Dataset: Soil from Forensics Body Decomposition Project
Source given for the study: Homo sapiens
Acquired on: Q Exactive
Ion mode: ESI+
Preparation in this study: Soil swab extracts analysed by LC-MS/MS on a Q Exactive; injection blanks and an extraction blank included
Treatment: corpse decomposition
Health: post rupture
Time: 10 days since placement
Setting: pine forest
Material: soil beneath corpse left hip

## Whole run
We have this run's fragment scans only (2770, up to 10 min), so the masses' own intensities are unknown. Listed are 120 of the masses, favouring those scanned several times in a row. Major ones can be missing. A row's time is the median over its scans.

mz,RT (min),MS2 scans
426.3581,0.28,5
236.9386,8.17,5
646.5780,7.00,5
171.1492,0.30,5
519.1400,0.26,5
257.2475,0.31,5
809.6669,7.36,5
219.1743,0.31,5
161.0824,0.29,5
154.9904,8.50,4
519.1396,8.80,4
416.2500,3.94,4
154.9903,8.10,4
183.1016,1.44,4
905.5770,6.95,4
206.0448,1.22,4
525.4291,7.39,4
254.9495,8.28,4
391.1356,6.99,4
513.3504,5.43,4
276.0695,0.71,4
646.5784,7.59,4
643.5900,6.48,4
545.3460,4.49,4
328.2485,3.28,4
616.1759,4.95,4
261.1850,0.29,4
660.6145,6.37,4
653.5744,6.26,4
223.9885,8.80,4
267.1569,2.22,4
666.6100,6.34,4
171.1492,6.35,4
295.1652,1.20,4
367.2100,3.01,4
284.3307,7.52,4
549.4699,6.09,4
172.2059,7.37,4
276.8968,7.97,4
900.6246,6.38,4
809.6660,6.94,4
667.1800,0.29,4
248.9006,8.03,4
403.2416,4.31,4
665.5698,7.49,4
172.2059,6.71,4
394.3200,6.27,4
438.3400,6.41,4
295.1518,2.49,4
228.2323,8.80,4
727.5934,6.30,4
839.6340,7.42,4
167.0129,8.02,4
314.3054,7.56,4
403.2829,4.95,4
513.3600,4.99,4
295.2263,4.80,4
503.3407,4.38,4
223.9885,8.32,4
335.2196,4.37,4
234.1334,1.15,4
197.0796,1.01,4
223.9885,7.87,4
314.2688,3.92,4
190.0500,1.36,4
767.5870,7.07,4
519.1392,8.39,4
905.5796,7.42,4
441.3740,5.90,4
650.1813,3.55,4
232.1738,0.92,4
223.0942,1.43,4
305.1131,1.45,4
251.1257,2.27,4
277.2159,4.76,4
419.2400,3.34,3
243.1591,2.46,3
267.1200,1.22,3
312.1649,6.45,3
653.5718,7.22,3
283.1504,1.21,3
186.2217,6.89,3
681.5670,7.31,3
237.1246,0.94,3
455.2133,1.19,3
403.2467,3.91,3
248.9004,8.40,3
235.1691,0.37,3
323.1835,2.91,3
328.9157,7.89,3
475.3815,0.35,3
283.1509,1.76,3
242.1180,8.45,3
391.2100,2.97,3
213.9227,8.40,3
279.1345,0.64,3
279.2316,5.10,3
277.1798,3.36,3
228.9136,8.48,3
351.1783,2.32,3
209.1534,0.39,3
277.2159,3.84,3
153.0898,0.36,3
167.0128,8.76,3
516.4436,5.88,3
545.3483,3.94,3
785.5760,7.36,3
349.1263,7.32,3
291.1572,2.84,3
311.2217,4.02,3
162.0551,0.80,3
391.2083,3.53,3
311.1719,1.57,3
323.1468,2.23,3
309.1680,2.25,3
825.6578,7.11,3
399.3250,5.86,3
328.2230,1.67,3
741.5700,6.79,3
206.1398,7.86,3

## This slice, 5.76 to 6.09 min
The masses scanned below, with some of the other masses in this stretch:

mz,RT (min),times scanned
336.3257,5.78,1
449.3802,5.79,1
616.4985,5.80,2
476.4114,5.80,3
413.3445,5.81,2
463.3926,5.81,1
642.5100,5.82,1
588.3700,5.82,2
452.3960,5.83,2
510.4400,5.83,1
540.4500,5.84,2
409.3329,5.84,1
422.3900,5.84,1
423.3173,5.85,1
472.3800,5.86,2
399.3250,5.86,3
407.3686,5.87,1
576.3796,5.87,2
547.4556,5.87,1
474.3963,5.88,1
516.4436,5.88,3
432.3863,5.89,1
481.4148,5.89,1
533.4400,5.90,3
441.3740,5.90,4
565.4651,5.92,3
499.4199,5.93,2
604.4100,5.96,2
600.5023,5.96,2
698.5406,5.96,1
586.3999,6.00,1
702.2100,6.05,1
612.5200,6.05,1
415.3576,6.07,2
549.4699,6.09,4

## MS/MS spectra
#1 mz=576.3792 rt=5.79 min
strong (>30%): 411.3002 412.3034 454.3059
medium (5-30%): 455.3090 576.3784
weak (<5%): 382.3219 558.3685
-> Candidate ion formulas, none certain: C35H50N3O4+, score 0.27.

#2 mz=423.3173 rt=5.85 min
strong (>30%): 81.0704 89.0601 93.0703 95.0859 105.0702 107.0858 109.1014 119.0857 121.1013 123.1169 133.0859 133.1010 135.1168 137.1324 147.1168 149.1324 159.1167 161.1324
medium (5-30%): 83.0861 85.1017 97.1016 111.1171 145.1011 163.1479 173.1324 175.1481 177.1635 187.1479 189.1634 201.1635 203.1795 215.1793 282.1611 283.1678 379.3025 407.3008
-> Fragments with one fitting formula: 173.1324 C13H17+, 163.1479 C12H19+, 161.1324 C12H17+, 149.1324 C11H17+, 137.1324 C10H17+, 123.1169 C9H15+, 119.0857 C9H11+, 111.1171 C8H15+, 109.1014 C8H13+, 107.0858 C8H11+, 105.0702 C8H9+, 97.1016 C7H13+, 95.0859 C7H11+, 93.0703 C7H9+, 89.0601 C4H9O2+, 85.1017 C6H13+, 83.0861 C6H11+, 81.0704 C6H9+. Commonly read as 89.0601 (polyethylene glycol unit), though other structures fit.

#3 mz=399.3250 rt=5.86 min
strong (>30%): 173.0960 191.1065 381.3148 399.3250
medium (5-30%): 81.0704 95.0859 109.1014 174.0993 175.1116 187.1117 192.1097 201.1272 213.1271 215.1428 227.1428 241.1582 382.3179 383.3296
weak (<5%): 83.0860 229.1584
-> Likely formula C27H42O2 ([M+H]+, ion C27H43O2+). Likely class: Steroids and steroid derivatives.
Structure candidates for C27H42O2 [M+H]+, most likely first: CC(C)CCCC(C)C1CCC2C3=C(CCC21C)C1(C)CCC(O)CC1=CC3=O 0.44; CC1=C(C=CC2=CCCC3(C)C2CCC3C(C)CCCC(C)C)CC(O)CC1=O 0.06; something else 0.50
Peak formulas, by exact mass: m/z 399.3250 C27H43O2+ (precursor); m/z 381.3148 C27H41O+ loss of H2O; m/z 241.1582 C17H21O+; m/z 229.1584 C16H21O+; m/z 227.1428 C16H19O+; m/z 215.1428 C15H19O+; m/z 213.1271 C15H17O+; m/z 201.1272 C14H17O+; m/z 191.1065 C12H15O2+; m/z 187.1117 C13H15O+; m/z 175.1116 C12H15O+; m/z 173.0960 C12H13O+; m/z 109.1014 C8H13+; m/z 95.0859 C7H11+; m/z 83.0860 C6H11+; m/z 81.0704 C6H9+

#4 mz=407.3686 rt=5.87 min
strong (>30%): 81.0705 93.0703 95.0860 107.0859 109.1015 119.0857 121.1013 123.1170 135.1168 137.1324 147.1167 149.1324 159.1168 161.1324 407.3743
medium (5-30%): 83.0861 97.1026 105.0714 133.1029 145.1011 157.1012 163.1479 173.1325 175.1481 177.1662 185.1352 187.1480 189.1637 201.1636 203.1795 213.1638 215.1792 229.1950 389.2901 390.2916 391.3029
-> Candidate ion formulas, none certain: C30H47+, score 0.29. Fragments with one fitting formula: 173.1325 C13H17+, 163.1479 C12H19+, 161.1324 C12H17+, 157.1012 C12H13+, 149.1324 C11H17+, 137.1324 C10H17+, 123.1170 C9H15+, 119.0857 C9H11+, 109.1015 C8H13+, 107.0859 C8H11+, 95.0860 C7H11+, 93.0703 C7H9+, 83.0861 C6H11+, 81.0705 C6H9+.

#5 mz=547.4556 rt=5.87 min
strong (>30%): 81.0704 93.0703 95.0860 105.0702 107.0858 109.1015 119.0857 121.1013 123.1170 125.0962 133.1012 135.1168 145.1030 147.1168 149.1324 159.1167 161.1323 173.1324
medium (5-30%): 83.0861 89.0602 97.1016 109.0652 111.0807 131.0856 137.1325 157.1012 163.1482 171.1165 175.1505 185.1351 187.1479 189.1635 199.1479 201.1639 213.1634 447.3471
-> Candidate ion formulas, none certain: C31H63O7+, score 0.79. Top candidate: [M+H]+ of C31H62O7. If C31H63O7+: fragments: 213.1634 C16H21+, 201.1639 C15H21+, 199.1479 C15H19+, 189.1635 C14H21+, 187.1479 C14H19+, 173.1324 C13H17+, 171.1165 C13H15+, 163.1482 C12H19+, 161.1323 C12H17+, 157.1012 C12H13+, 149.1324 C11H17+, 137.1325 C10H17+, 131.0856 C10H11+, 125.0962 C8H13O+, 123.1170 C9H15+, 119.0857 C9H11+, 111.0807 C7H11O+, 109.1015 C8H13+, 109.0652 C7H9O+, 107.0858 C8H11+, 105.0702 C8H9+, 97.1016 C7H13+, 95.0860 C7H11+, 93.0703 C7H9+, 83.0861 C6H11+, 81.0704 C6H9+.

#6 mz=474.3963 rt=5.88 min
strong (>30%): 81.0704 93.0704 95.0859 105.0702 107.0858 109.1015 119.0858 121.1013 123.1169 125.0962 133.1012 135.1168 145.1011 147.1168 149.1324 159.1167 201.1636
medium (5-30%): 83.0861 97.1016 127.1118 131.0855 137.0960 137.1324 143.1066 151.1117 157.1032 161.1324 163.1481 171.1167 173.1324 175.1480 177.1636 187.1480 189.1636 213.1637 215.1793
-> Composition C30H52NO3+; not identified further. Likely class: Prenol lipids.
Peak formulas, by exact mass: m/z 215.1793 C16H23+; m/z 213.1637 C16H21+; m/z 201.1636 C15H21+; m/z 189.1636 C14H21+; m/z 187.1480 C14H19+; m/z 177.1636 C13H21+; m/z 175.1480 C13H19+; m/z 173.1324 C13H17+; m/z 171.1167 C13H15+; m/z 163.1481 C12H19+; m/z 161.1324 C12H17+; m/z 151.1117 C10H15O+; m/z 149.1324 C11H17+; m/z 143.1066 C8H15O2+; m/z 137.1324 C10H17+; m/z 137.0960 C9H13O+; m/z 131.0855 C10H11+; m/z 127.1118 C8H15O+; m/z 125.0962 C8H13O+; m/z 123.1169 C9H15+; m/z 119.0858 C9H11+; m/z 109.1015 C8H13+; m/z 107.0858 C8H11+; m/z 105.0702 C8H9+; m/z 97.1016 C7H13+; m/z 95.0859 C7H11+; m/z 93.0704 C7H9+; m/z 83.0861 C6H11+; m/z 81.0704 C6H9+

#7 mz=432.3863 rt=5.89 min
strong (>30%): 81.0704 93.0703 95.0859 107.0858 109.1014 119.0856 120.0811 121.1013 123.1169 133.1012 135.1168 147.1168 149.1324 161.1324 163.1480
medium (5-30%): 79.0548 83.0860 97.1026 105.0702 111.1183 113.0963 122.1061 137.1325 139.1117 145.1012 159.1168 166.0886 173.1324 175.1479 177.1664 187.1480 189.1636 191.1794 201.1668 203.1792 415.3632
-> Composition C28H50NO2+; not identified further.
Peak formulas, by exact mass: m/z 203.1792 C15H23+; m/z 191.1794 C14H23+; m/z 189.1636 C14H21+; m/z 187.1480 C14H19+; m/z 175.1479 C13H19+; m/z 173.1324 C13H17+; m/z 163.1480 C12H19+; m/z 161.1324 C12H17+; m/z 149.1324 C11H17+; m/z 139.1117 C9H15O+; m/z 137.1325 C10H17+; m/z 123.1169 C9H15+; m/z 119.0856 C9H11+; m/z 113.0963 C7H13O+; m/z 109.1014 C8H13+; m/z 107.0858 C8H11+; m/z 105.0702 C8H9+; m/z 95.0859 C7H11+; m/z 93.0703 C7H9+; m/z 83.0860 C6H11+; m/z 81.0704 C6H9+; m/z 79.0548 C6H7+

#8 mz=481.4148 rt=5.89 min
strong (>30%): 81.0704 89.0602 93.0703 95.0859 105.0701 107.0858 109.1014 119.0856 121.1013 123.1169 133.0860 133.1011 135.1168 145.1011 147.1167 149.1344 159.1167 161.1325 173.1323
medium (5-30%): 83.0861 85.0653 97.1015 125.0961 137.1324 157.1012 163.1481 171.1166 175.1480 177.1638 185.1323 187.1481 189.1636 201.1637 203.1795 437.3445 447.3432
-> Fragments with one fitting formula: 173.1323 C13H17+, 171.1166 C13H15+, 163.1481 C12H19+, 161.1325 C12H17+, 157.1012 C12H13+, 137.1324 C10H17+, 123.1169 C9H15+, 119.0856 C9H11+, 109.1014 C8H13+, 107.0858 C8H11+, 105.0701 C8H9+, 97.1015 C7H13+, 95.0859 C7H11+, 93.0703 C7H9+, 89.0602 C4H9O2+, 83.0861 C6H11+, 81.0704 C6H9+. Commonly read as 89.0602 (polyethylene glycol unit), though other structures fit.

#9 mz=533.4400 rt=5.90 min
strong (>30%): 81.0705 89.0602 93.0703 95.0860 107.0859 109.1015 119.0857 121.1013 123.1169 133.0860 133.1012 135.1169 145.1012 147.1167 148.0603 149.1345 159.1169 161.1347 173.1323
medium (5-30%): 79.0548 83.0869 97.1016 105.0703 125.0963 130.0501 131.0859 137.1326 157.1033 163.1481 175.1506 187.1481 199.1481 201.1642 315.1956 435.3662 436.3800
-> Candidate ion formulas, none certain: C30H61O7+, score 0.53. Top candidate: [M+H]+ of C30H60O7. If C30H61O7+: peaks explained: 435.3662 C24H51O6+, 201.1642 C15H21+, 199.1481 C15H19+, 187.1481 C14H19+, 173.1323 C13H17+, 163.1481 C12H19+, 137.1326 C10H17+, 131.0859 C10H11+, 125.0963 C8H13O+, 123.1169 C9H15+, 119.0857 C9H11+, 109.1015 C8H13+, 107.0859 C8H11+, 105.0703 C8H9+, 97.1016 C7H13+, 95.0860 C7H11+, 93.0703 C7H9+, 81.0705 C6H9+, 79.0548 C6H7+.

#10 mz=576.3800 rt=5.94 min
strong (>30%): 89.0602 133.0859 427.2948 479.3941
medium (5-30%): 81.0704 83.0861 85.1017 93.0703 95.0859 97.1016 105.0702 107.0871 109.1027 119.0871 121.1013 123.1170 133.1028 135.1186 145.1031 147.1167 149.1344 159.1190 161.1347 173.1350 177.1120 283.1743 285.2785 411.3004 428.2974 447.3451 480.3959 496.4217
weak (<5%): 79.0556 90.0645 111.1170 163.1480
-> Fragments with one fitting formula: 123.1170 C9H15+, 105.0702 C8H9+, 97.1016 C7H13+, 95.0859 C7H11+, 93.0703 C7H9+, 89.0602 C4H9O2+, 85.1017 C6H13+, 83.0861 C6H11+, 81.0704 C6H9+. Commonly read as 89.0602 (polyethylene glycol unit), though other structures fit.

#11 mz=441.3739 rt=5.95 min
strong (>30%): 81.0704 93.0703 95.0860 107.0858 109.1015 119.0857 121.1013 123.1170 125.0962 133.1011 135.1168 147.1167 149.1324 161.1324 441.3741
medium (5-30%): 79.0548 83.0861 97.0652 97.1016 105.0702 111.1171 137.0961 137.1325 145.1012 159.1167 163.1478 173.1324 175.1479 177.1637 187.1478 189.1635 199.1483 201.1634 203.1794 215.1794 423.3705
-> Likely formula C30H48O2 ([M+H]+, ion C30H49O2+). Likely class: Prenol lipids.
Structure candidates for C30H48O2 [M+H]+, most likely first: allobetulone, CC1(C)CCC23CCC4(C)C(CCC5C6(C)CCC(=O)C(C)(C)C6CCC54C)C2C1OC3 0.08; Canophyllal, CC1C(=O)CCC2C1(C)CCC1C2(C)CCC2(C)C3CC(C)(C)CCC3(C=O)CCC12C 0.06; something else 0.86
Peak formulas, by exact mass: m/z 441.3741 C30H49O2+ (precursor); m/z 215.1794 C16H23+; m/z 203.1794 C15H23+; m/z 201.1634 C15H21+; m/z 199.1483 C15H19+; m/z 189.1635 C14H21+; m/z 187.1478 C14H19+; m/z 177.1637 C13H21+; m/z 175.1479 C13H19+; m/z 173.1324 C13H17+; m/z 163.1478 C12H19+; m/z 161.1324 C12H17+; m/z 149.1324 C11H17+; m/z 137.1325 C10H17+; m/z 137.0961 C9H13O+; m/z 125.0962 C8H13O+; m/z 123.1170 C9H15+; m/z 119.0857 C9H11+; m/z 111.1171 C8H15+; m/z 109.1015 C8H13+; m/z 107.0858 C8H11+; m/z 105.0702 C8H9+; m/z 97.1016 C7H13+; m/z 97.0652 C6H9O+; m/z 95.0860 C7H11+; m/z 93.0703 C7H9+; m/z 83.0861 C6H11+; m/z 81.0704 C6H9+; m/z 79.0548 C6H7+

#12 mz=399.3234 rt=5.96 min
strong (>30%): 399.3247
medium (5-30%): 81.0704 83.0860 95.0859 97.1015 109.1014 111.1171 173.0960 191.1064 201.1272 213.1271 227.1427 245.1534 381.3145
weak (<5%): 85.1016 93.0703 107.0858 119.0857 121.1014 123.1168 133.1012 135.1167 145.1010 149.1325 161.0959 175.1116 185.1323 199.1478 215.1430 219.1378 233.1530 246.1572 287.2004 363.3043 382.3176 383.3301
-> Best ion formula, uncertain: C27H43O2+.
Structure candidates for C27H44O3 [M+H-H2O]+, most likely first: Calcitriol, C=C1C(=CC=C2CCCC3(C)C2CCC3C(C)CCCC(C)(C)O)CC(O)CC1O 0.16; Secalciferol, C=C1CCC(O)CC1=CC=C1CCCC2(C)C1CCC2C(C)CCC(O)C(C)(C)O 0.05; something else 0.79
Peak formulas, by exact mass: m/z 399.3247 C27H43O2+ (precursor); m/z 381.3145 C27H41O+ loss of H2O; m/z 363.3043 C27H39+ loss of 2 H2O; m/z 287.2004 C19H27O2+; m/z 245.1534 C16H21O2+; m/z 233.1530 C15H21O2+; m/z 227.1427 C16H19O+; m/z 219.1378 C14H19O2+; m/z 215.1430 C15H19O+; m/z 213.1271 C15H17O+; m/z 201.1272 C14H17O+; m/z 199.1478 C15H19+; m/z 191.1064 C12H15O2+; m/z 185.1323 C14H17+; m/z 175.1116 C12H15O+; m/z 173.0960 C12H13O+; m/z 161.0959 C11H13O+; m/z 149.1325 C11H17+; m/z 123.1168 C9H15+; m/z 119.0857 C9H11+; m/z 111.1171 C8H15+; m/z 109.1014 C8H13+; m/z 107.0858 C8H11+; m/z 97.1015 C7H13+; m/z 95.0859 C7H11+; m/z 93.0703 C7H9+; m/z 85.1016 C6H13+; m/z 83.0860 C6H11+; m/z 81.0704 C6H9+

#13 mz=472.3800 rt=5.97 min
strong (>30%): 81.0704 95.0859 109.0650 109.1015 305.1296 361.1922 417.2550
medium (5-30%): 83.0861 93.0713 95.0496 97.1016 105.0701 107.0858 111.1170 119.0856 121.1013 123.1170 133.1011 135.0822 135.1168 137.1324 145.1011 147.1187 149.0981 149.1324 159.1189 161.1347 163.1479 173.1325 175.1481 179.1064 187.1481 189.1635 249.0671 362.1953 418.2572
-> Likely formula C30H46O3 ([M+NH4]+, ion C30H50NO3+).
Peak formulas, by exact mass: m/z 189.1635 C14H21+; m/z 187.1481 C14H19+; m/z 179.1064 C11H15O2+; m/z 175.1481 C13H19+; m/z 173.1325 C13H17+; m/z 163.1479 C12H19+; m/z 149.1324 C11H17+; m/z 137.1324 C10H17+; m/z 123.1170 C9H15+; m/z 119.0856 C9H11+; m/z 111.1170 C8H15+; m/z 109.1015 C8H13+; m/z 109.0650 C7H9O+; m/z 107.0858 C8H11+; m/z 105.0701 C8H9+; m/z 97.1016 C7H13+; m/z 95.0859 C7H11+; m/z 95.0496 C6H7O+; m/z 83.0861 C6H11+; m/z 81.0704 C6H9+

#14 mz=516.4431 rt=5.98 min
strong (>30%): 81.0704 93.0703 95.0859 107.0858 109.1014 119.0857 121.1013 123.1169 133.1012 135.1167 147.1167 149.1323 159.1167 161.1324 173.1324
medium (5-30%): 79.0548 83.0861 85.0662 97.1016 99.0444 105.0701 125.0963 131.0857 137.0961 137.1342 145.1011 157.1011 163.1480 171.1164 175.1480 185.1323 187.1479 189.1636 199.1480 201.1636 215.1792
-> Best ion formula, uncertain: C33H58NO3+.
Peak formulas, by exact mass: m/z 215.1792 C16H23+; m/z 201.1636 C15H21+; m/z 199.1480 C15H19+; m/z 189.1636 C14H21+; m/z 187.1479 C14H19+; m/z 185.1323 C14H17+; m/z 175.1480 C13H19+; m/z 173.1324 C13H17+; m/z 171.1164 C13H15+; m/z 163.1480 C12H19+; m/z 161.1324 C12H17+; m/z 157.1011 C12H13+; m/z 149.1323 C11H17+; m/z 137.0961 C9H13O+; m/z 131.0857 C10H11+; m/z 125.0963 C8H13O+; m/z 123.1169 C9H15+; m/z 119.0857 C9H11+; m/z 109.1014 C8H13+; m/z 107.0858 C8H11+; m/z 105.0701 C8H9+; m/z 99.0444 C5H7O2+; m/z 97.1016 C7H13+; m/z 95.0859 C7H11+; m/z 93.0703 C7H9+; m/z 83.0861 C6H11+; m/z 81.0704 C6H9+; m/z 79.0548 C6H7+

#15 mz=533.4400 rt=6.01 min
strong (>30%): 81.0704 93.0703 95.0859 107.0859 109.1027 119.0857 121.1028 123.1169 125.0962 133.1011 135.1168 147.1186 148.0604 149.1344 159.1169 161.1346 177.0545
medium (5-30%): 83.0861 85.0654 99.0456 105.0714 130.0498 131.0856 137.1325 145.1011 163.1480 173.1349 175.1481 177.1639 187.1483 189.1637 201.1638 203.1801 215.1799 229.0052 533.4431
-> Fragments with one fitting formula: 163.1480 C12H19+, 137.1325 C10H17+, 131.0856 C10H11+, 130.0498 C5H8NO3+, 123.1169 C9H15+, 119.0857 C9H11+, 107.0859 C8H11+, 95.0859 C7H11+, 93.0703 C7H9+, 85.0654 C5H9O+, 83.0861 C6H11+, 81.0704 C6H9+.

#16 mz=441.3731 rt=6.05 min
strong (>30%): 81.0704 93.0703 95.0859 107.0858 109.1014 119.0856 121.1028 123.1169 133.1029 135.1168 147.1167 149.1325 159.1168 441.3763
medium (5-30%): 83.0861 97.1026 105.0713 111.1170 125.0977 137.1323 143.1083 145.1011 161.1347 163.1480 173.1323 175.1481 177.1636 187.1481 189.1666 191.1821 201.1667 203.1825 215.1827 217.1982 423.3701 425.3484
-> Composition C30H49O2+; not identified further. Likely class: Prenol lipids.
Structure candidates for C30H48O2 [M+H]+, most likely first: allobetulone, CC1(C)CCC23CCC4(C)C(CCC5C6(C)CCC(=O)C(C)(C)C6CCC54C)C2C1OC3 0.08; Betulinaldehyde, C=C(C)C1CCC2(C=O)CCC3(C)C(CCC4C5(C)CCC(O)C(C)(C)C5CCC43C)C12 0.04; CC1(C)CCC23CCC4(C)C(CCC5C6(C)C(=O)CCC(C)(C)C6CCC54C)C2C1OC3 0.04; C=C(C=O)C1CCC2(C)CCC3(C)C(CCC4C5(C)CCC(O)C(C)(C)C5CCC43C)C12 0.03; something else 0.81
Peak formulas, by exact mass: m/z 441.3763 C30H49O2+ (precursor); m/z 187.1481 C14H19+; m/z 177.1636 C13H21+; m/z 175.1481 C13H19+; m/z 173.1323 C13H17+; m/z 163.1480 C12H19+; m/z 149.1325 C11H17+; m/z 137.1323 C10H17+; m/z 123.1169 C9H15+; m/z 119.0856 C9H11+; m/z 111.1170 C8H15+; m/z 109.1014 C8H13+; m/z 107.0858 C8H11+; m/z 95.0859 C7H11+; m/z 93.0703 C7H9+; m/z 83.0861 C6H11+; m/z 81.0704 C6H9+

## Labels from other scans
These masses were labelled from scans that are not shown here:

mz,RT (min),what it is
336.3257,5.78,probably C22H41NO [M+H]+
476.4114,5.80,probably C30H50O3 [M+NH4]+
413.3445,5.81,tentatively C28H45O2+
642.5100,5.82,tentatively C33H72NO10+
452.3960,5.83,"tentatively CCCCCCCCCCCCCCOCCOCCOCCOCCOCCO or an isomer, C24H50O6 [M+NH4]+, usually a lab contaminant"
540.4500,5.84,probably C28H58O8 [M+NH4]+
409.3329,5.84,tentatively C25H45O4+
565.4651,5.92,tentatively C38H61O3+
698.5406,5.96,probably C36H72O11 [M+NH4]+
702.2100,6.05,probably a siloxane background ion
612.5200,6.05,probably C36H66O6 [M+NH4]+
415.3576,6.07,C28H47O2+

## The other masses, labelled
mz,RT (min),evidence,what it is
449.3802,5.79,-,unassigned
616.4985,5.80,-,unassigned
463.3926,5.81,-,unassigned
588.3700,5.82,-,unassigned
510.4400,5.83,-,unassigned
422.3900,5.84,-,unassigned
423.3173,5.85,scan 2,unassigned
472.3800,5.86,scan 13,probably C30H46O3 [M+NH4]+
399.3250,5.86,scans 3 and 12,probably C27H42O2 [M+H]+
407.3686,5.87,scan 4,unassigned
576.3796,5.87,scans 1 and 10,unassigned
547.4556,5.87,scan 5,unassigned
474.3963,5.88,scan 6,C30H52NO3+
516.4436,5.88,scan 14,tentatively C33H58NO3+
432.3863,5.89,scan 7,C28H50NO2+
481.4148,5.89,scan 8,unassigned
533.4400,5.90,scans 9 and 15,unassigned
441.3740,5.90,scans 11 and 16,probably C30H48O2 [M+H]+
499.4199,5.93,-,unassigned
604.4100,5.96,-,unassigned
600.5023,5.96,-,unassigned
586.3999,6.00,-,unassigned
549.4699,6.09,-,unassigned